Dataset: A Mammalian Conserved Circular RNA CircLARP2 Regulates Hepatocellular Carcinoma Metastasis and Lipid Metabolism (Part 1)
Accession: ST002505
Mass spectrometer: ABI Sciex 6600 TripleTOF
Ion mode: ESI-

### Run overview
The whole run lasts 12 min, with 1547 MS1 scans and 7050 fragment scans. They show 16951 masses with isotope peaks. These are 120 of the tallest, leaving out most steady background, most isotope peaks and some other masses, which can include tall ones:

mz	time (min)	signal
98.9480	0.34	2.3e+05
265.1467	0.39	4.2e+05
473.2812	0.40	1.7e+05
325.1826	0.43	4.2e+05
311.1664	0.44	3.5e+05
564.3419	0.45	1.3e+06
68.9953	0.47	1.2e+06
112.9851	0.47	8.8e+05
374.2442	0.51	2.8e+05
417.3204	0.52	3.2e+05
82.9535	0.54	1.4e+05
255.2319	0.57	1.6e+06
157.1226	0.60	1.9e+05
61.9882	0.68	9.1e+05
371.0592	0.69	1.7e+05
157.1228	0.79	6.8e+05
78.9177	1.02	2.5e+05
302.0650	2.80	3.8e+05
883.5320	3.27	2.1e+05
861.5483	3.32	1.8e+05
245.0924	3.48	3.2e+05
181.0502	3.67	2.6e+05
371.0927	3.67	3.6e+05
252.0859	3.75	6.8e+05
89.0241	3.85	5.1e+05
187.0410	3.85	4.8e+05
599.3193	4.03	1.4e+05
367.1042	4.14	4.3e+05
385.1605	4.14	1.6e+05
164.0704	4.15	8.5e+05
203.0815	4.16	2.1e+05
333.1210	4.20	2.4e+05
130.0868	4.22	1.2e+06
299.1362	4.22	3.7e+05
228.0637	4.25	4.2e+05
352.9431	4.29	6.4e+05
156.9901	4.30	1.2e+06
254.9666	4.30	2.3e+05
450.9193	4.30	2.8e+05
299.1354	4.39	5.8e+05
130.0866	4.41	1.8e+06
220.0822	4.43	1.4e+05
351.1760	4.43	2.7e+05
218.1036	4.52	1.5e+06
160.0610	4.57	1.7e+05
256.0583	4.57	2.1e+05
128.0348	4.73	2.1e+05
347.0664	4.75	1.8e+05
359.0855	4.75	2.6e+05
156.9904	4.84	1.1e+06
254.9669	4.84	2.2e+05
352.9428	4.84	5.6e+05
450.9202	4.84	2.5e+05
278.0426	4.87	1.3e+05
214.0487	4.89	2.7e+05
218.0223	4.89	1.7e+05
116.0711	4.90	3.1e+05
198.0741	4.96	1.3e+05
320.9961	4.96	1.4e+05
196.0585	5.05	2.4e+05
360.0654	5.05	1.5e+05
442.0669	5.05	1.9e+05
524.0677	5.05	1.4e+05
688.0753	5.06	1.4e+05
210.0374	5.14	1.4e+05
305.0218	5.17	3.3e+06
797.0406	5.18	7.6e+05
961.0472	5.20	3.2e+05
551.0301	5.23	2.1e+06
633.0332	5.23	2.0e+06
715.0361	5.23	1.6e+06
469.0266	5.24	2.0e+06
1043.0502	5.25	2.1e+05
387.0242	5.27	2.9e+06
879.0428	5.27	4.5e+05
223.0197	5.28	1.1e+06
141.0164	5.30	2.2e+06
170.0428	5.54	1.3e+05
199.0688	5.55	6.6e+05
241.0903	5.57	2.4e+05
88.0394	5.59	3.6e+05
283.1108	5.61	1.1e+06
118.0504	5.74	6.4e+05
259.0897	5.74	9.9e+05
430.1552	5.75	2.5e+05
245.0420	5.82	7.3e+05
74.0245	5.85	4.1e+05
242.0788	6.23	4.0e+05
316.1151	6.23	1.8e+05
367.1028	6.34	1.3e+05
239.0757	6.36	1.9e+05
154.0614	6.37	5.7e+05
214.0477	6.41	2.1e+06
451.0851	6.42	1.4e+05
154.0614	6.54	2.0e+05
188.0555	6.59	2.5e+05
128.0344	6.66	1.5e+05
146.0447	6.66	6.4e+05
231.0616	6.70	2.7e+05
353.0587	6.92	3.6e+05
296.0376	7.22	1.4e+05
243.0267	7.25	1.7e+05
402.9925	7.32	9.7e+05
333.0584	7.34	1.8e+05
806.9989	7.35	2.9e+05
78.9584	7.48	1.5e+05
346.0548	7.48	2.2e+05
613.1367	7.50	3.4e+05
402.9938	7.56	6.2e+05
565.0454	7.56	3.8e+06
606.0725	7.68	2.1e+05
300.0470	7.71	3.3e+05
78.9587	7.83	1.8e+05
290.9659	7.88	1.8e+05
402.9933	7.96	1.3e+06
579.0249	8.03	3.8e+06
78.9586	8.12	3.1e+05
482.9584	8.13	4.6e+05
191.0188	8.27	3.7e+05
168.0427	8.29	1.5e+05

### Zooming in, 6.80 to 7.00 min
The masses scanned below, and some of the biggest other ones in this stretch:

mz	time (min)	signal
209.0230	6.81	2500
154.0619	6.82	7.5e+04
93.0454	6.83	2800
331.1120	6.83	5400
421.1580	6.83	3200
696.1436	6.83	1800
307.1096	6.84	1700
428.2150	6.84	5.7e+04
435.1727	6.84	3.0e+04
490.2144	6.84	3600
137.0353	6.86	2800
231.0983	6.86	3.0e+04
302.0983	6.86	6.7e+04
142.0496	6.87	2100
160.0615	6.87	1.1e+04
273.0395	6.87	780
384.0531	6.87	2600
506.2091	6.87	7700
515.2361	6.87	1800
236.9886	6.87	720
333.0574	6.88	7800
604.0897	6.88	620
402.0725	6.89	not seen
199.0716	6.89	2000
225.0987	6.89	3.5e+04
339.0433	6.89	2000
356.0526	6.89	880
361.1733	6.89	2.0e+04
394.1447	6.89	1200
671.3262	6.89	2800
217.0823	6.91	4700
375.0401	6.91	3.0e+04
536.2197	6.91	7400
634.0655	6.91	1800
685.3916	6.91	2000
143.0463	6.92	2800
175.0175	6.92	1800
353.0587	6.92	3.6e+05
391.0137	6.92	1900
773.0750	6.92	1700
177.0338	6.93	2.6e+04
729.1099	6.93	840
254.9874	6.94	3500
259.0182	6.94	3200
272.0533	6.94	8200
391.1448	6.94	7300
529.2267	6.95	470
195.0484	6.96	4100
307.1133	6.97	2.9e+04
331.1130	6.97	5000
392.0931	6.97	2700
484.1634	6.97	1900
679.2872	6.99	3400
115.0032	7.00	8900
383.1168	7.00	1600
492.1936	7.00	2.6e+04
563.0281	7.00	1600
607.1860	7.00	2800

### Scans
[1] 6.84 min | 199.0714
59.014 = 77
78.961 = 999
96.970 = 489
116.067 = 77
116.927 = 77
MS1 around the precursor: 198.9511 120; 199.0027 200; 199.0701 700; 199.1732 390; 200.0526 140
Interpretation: Reads as inorganic or metal-containing ion. The spectrum may be mixed.

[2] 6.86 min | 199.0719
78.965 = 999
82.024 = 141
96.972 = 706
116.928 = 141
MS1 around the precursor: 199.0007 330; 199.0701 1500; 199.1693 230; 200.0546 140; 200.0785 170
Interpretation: Composition C8H11N2O4-; not identified further. This ion alone may not settle the call. Some main peaks are unassigned, so the spectrum may be mixed.

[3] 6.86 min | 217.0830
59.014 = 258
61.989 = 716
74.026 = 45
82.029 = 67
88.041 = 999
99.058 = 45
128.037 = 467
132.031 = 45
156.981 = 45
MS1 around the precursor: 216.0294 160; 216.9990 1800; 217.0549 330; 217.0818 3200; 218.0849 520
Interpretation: Composition C8H13N2O5-; not identified further. Likely class: Carboxylic acids and derivatives.
Fragment ions:
59.014 = C2H3O2-
74.026 = C2H4NO2-
82.029 = C4H4NO-
88.041 = C3H6NO2-
99.058 = C4H7N2O-
128.037 = C5H6NO3- (loss of C3H7NO2)
132.031 = C4H6NO4- (loss of C4H7NO)

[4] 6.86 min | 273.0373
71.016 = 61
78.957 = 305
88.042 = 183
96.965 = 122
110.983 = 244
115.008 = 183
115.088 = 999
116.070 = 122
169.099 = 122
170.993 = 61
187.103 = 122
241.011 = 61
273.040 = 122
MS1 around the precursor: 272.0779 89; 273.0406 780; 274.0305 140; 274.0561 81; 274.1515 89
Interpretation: Likely formula C7H15O9P ([M-H]-, ion C7H14O9P-). Some main peaks are unassigned, so the spectrum may be mixed.

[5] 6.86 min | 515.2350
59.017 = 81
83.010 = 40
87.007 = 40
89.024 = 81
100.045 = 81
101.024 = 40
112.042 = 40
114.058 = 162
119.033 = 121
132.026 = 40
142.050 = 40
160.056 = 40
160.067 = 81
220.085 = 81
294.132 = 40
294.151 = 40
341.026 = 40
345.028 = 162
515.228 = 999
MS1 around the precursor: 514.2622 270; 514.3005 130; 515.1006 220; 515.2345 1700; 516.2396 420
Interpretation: Fragments with one fitting formula: 89.024 C3H5O3-, 87.007 C3H3O3-. No confident formula. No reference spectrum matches.

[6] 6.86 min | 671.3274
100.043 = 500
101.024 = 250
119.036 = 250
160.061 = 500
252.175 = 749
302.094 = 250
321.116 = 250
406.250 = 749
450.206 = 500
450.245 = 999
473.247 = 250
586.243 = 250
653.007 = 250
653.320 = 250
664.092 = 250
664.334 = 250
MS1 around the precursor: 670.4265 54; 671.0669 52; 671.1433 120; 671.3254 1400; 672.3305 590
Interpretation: The ion is best explained as C37H46F3N2O6-.
Fragment ions:
101.024 = C4H5O3-
119.036 = C4H7O4-
160.061 = C6H10NO4-
586.243 = C32H35F3NO6- (loss of C5H11N)
653.320 = C37H44F3N2O5- (loss of H2O)

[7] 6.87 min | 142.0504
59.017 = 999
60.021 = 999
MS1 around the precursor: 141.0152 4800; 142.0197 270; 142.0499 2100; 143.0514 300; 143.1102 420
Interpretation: Likely formula C6H9NO3 ([M-H]-, ion C6H8NO3-).

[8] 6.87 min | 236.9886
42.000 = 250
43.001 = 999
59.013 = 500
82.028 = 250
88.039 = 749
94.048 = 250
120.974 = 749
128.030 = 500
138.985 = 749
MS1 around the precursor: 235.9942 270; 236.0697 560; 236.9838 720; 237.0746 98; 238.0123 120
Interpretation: Fragments with one fitting formula: 88.039 C3H6NO2-. No confident formula. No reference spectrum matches.

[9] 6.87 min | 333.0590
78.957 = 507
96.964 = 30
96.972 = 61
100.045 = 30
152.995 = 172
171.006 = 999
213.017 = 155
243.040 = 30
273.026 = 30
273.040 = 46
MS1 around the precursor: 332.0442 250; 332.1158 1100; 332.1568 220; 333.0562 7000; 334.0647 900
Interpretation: Likely formula C9H19O11P ([M-H]-, ion C9H18O11P-).
Candidates for C9H19O11P [M-H]-, with the chance of each:
Glycerylphosphoinositol, O=P(O)(OCC(O)CO)OC1C(O)C(O)C(O)C(O)C1O: 10%
O=P(O)(OCC(O)CO)OC1OC(CO)C(O)C(O)C1O: 3%
none of these: 87%
Fragment ions:
152.995 = C3H6O5P-
171.006 = C3H8O6P-
213.017 = C5H10O7P-
273.040 = C7H14O9P- (loss of C2H4O2)

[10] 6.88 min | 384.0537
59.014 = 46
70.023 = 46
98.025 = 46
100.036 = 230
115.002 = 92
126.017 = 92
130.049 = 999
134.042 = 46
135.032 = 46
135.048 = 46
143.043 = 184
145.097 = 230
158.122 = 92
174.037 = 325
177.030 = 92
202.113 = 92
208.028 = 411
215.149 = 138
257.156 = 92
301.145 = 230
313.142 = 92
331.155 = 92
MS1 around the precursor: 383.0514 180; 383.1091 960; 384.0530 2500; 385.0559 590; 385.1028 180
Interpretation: Fragments with one fitting formula: 145.097 C6H13N2O2-, 115.002 C4H3O4-. No confident formula. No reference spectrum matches.

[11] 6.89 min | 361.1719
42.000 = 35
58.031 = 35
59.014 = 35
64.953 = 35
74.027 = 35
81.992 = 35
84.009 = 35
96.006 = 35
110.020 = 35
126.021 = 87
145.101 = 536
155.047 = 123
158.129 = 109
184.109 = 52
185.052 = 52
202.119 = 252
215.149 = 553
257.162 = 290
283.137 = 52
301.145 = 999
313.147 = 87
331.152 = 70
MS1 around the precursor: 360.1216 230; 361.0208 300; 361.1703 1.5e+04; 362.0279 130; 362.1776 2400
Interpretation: Likely formula C14H26N4O7 ([M-H]-, ion C14H25N4O7-).

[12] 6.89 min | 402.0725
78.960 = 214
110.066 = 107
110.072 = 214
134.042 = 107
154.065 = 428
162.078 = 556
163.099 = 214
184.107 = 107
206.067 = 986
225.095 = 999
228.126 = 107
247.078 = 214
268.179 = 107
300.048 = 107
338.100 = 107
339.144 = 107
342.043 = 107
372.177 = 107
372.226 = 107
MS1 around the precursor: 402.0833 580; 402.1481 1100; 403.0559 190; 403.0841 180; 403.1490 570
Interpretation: No confident formula. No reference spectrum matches.

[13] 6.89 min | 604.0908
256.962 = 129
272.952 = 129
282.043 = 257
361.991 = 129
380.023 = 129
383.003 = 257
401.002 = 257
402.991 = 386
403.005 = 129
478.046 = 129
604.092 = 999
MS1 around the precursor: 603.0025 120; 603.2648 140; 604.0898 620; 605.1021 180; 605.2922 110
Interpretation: Ion formula probably C18H28N3O16P2-. A better scan would help confirm this.

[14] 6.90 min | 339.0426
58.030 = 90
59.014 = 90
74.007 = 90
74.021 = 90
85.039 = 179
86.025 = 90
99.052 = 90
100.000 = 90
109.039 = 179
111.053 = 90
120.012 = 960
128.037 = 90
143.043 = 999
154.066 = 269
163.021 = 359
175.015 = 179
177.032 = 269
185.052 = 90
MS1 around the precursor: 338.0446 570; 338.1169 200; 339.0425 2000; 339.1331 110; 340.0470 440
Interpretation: Fragments with one fitting formula: 86.025 C3H4NO2-, 85.039 C3H5N2O-, 59.014 C2H3O2-, 58.030 C2H4NO-. No confident formula. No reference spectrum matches.

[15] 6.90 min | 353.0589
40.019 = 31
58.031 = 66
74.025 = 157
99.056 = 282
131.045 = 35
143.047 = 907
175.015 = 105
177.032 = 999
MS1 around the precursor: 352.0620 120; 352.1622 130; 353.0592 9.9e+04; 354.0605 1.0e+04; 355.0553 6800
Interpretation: [M-H]- of C10H18N4O6S2; a weak lead is Cys-Gly disulfide, NC(CSSCC(N)C(=O)NCC(=O)O)C(=O)NCC(=O)O or something close to it. Likely class: Carboxylic acids and derivatives.
Fragment ions:
58.031 = C2H4NO-
74.025 = C2H4NO2-
99.056 = C4H7N2O-
143.047 = C5H7N2O3-
177.032 = C5H9N2O3S-

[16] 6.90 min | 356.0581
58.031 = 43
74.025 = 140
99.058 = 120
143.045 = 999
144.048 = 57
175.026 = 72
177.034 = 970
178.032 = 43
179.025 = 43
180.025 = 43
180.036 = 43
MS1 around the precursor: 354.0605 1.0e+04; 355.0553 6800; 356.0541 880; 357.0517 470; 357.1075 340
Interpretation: Fragments with one fitting formula: 143.045 C5H7N2O3-, 99.058 C4H7N2O-, 74.025 C2H4NO2-. Candidate ion formulas, none certain: C10H18N3O7S2- 0.09. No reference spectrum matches.

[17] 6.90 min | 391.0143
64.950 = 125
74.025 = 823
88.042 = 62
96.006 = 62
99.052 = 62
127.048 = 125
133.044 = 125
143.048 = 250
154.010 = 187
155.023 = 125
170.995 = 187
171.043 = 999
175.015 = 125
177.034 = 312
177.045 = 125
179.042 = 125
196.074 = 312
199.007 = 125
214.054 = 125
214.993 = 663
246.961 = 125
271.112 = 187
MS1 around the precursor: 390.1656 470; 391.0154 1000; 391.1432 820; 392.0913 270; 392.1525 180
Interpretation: Fragments with one fitting formula: 74.025 C2H4NO2-. No confident formula. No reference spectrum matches.

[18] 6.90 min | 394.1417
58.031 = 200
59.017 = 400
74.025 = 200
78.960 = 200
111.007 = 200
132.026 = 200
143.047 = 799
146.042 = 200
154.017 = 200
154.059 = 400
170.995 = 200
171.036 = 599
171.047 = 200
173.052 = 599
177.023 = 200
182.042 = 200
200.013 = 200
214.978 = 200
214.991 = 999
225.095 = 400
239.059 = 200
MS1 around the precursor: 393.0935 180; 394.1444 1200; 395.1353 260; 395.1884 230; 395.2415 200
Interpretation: Fragments with one fitting formula: 74.025 C2H4NO2-, 58.031 C2H4NO-. No confident formula. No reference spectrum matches.

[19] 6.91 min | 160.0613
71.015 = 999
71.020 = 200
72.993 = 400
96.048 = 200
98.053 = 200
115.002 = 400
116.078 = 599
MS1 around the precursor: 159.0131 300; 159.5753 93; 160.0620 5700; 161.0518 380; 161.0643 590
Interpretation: Likely formula C6H11NO4 ([M-H]-, ion C6H10NO4-).
Candidates for C6H11NO4 [M-H]-, with the chance of each:
2-(dimethylamino)butanedioic acid, CN(C)C(CC(=O)O)C(=O)O: 14%
CN(C)C(=O)CC(O)C(=O)O (in silico): 12%
2-(ethylamino)butanedioic acid, CCNC(CC(=O)O)C(=O)O: 7%
CN(C)C(=O)C(O)CC(=O)O (in silico): 3%
none of these: 64%
Fragment ions:
71.015 = C3H3O2- (loss of C3H7NO2)
72.993 = C2HO3- (loss of C4H9NO)
115.002 = C4H3O4- (loss of C2H7N)

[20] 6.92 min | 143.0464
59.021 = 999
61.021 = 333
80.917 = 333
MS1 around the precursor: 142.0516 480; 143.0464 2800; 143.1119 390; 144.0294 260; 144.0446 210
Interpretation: Comes out with scan 15, whose fragments include this mass, so it may be a piece broken off in the ion source. Going by this scan only: Ion formula probably C5H7N2O3-. Some main peaks are unassigned, so the spectrum may be mixed.

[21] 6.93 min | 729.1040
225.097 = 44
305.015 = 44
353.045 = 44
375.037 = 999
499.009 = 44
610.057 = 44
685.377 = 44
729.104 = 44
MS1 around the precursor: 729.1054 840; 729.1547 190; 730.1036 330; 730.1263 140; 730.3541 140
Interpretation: Comes out with scan 15, and the two masses fit one molecule, C10H18N4O6S2, as [M-H]- there and [2M+Na-2H]- here. Without that clue: Candidate ion formulas, none certain: C30H30ClO19- 0.08. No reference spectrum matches.

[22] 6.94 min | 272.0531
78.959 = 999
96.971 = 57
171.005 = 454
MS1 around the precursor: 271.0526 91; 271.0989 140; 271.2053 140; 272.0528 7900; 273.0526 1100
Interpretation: Likely formula C7H16NO8P ([M-H]-, ion C7H15NO8P-).
Fragment ions:
78.959 = O3P-
171.005 = C3H8O6P-

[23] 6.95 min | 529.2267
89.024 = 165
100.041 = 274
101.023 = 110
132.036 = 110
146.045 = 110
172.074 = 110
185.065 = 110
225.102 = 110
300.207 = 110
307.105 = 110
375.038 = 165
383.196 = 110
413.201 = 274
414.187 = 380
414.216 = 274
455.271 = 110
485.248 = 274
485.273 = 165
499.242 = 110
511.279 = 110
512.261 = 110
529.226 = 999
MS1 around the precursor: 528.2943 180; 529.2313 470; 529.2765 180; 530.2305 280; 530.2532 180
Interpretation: Fragments with one fitting formula: 100.041 C4H6NO2-, 89.024 C3H5O3-. No confident formula. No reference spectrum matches.

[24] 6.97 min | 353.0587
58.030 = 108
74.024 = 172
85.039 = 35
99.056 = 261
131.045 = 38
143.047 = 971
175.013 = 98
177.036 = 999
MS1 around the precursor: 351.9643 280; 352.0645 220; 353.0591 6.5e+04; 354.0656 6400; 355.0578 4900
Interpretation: [M-H]- of C10H18N4O6S2; a weak lead is Cys-Gly disulfide, NC(CSSCC(N)C(=O)NCC(=O)O)C(=O)NCC(=O)O or something close to it. Likely class: Carboxylic acids and derivatives.
Fragment ions:
58.030 = C2H4NO-
74.024 = C2H4NO2-
99.056 = C4H7N2O-
143.047 = C5H7N2O3-

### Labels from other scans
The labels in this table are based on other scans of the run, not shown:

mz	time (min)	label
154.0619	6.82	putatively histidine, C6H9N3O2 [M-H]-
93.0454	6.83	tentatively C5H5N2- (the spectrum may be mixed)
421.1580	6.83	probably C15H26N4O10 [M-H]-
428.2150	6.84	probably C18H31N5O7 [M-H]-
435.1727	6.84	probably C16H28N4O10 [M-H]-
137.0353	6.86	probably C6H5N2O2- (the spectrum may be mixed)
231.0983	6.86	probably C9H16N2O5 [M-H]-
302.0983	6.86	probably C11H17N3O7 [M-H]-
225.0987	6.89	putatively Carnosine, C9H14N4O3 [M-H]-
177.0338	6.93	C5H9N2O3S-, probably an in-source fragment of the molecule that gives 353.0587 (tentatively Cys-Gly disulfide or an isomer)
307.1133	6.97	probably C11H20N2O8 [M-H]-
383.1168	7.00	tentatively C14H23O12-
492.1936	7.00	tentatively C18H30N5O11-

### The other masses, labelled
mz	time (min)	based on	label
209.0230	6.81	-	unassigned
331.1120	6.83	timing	probably [2M+Na-2H]- of the molecule that gives 154.0619 (putatively histidine)
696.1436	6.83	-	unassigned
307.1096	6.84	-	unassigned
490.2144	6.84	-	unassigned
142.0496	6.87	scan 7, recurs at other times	probably C6H9NO3 [M-H]- (perhaps background, or a peak's tail)
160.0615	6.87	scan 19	probably C6H11NO4 [M-H]-
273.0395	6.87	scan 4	probably C7H15O9P [M-H]- (the spectrum may be mixed)
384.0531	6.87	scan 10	unassigned
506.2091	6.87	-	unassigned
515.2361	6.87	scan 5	unassigned
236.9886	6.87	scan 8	unassigned
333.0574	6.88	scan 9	probably C9H19O11P [M-H]-
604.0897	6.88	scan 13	tentatively C18H28N3O16P2-
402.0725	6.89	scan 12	unassigned
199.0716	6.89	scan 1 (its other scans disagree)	probably an inorganic or metal-containing ion
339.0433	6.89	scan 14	unassigned
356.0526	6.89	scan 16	unassigned
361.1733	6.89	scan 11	probably C14H26N4O7 [M-H]-
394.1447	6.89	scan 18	unassigned
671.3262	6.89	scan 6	C37H46F3N2O6-
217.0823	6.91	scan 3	C8H13N2O5-
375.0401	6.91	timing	probably [M+Na-2H]- of the molecule that gives 353.0587 (tentatively Cys-Gly disulfide or an isomer)
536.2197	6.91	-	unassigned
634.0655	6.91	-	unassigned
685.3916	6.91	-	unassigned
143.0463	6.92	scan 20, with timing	C5H7N2O3-, probably an in-source fragment of the molecule that gives 353.0587 (tentatively Cys-Gly disulfide or an isomer)
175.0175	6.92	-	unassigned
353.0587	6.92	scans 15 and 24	tentatively Cys-Gly disulfide or an isomer, C10H18N4O6S2 [M-H]-
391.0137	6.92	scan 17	unassigned
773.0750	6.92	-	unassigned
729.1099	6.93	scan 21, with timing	probably [2M+Na-2H]- of the molecule that gives 353.0587 (tentatively Cys-Gly disulfide or an isomer)
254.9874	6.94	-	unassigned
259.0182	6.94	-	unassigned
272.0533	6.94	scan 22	probably C7H16NO8P [M-H]-
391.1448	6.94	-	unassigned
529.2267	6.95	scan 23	unassigned
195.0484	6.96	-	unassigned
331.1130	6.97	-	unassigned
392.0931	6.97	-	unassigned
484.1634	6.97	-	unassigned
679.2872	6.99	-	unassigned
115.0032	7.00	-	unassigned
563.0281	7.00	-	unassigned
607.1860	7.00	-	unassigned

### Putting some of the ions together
- At 6.82 min, 2 masses probably come from one molecule, putatively histidine (C6H9N3O2): 154.0619 [M-H]- and 331.1120 [2M+Na-2H]-.
- At 6.92 min, 5 masses probably come from one molecule, tentatively Cys-Gly disulfide or an isomer (C10H18N4O6S2): 353.0587 [M-H]-, 375.0401 [M+Na-2H]-, 729.1099 [2M+Na-2H]-, 143.0463 fragment and 177.0338 fragment.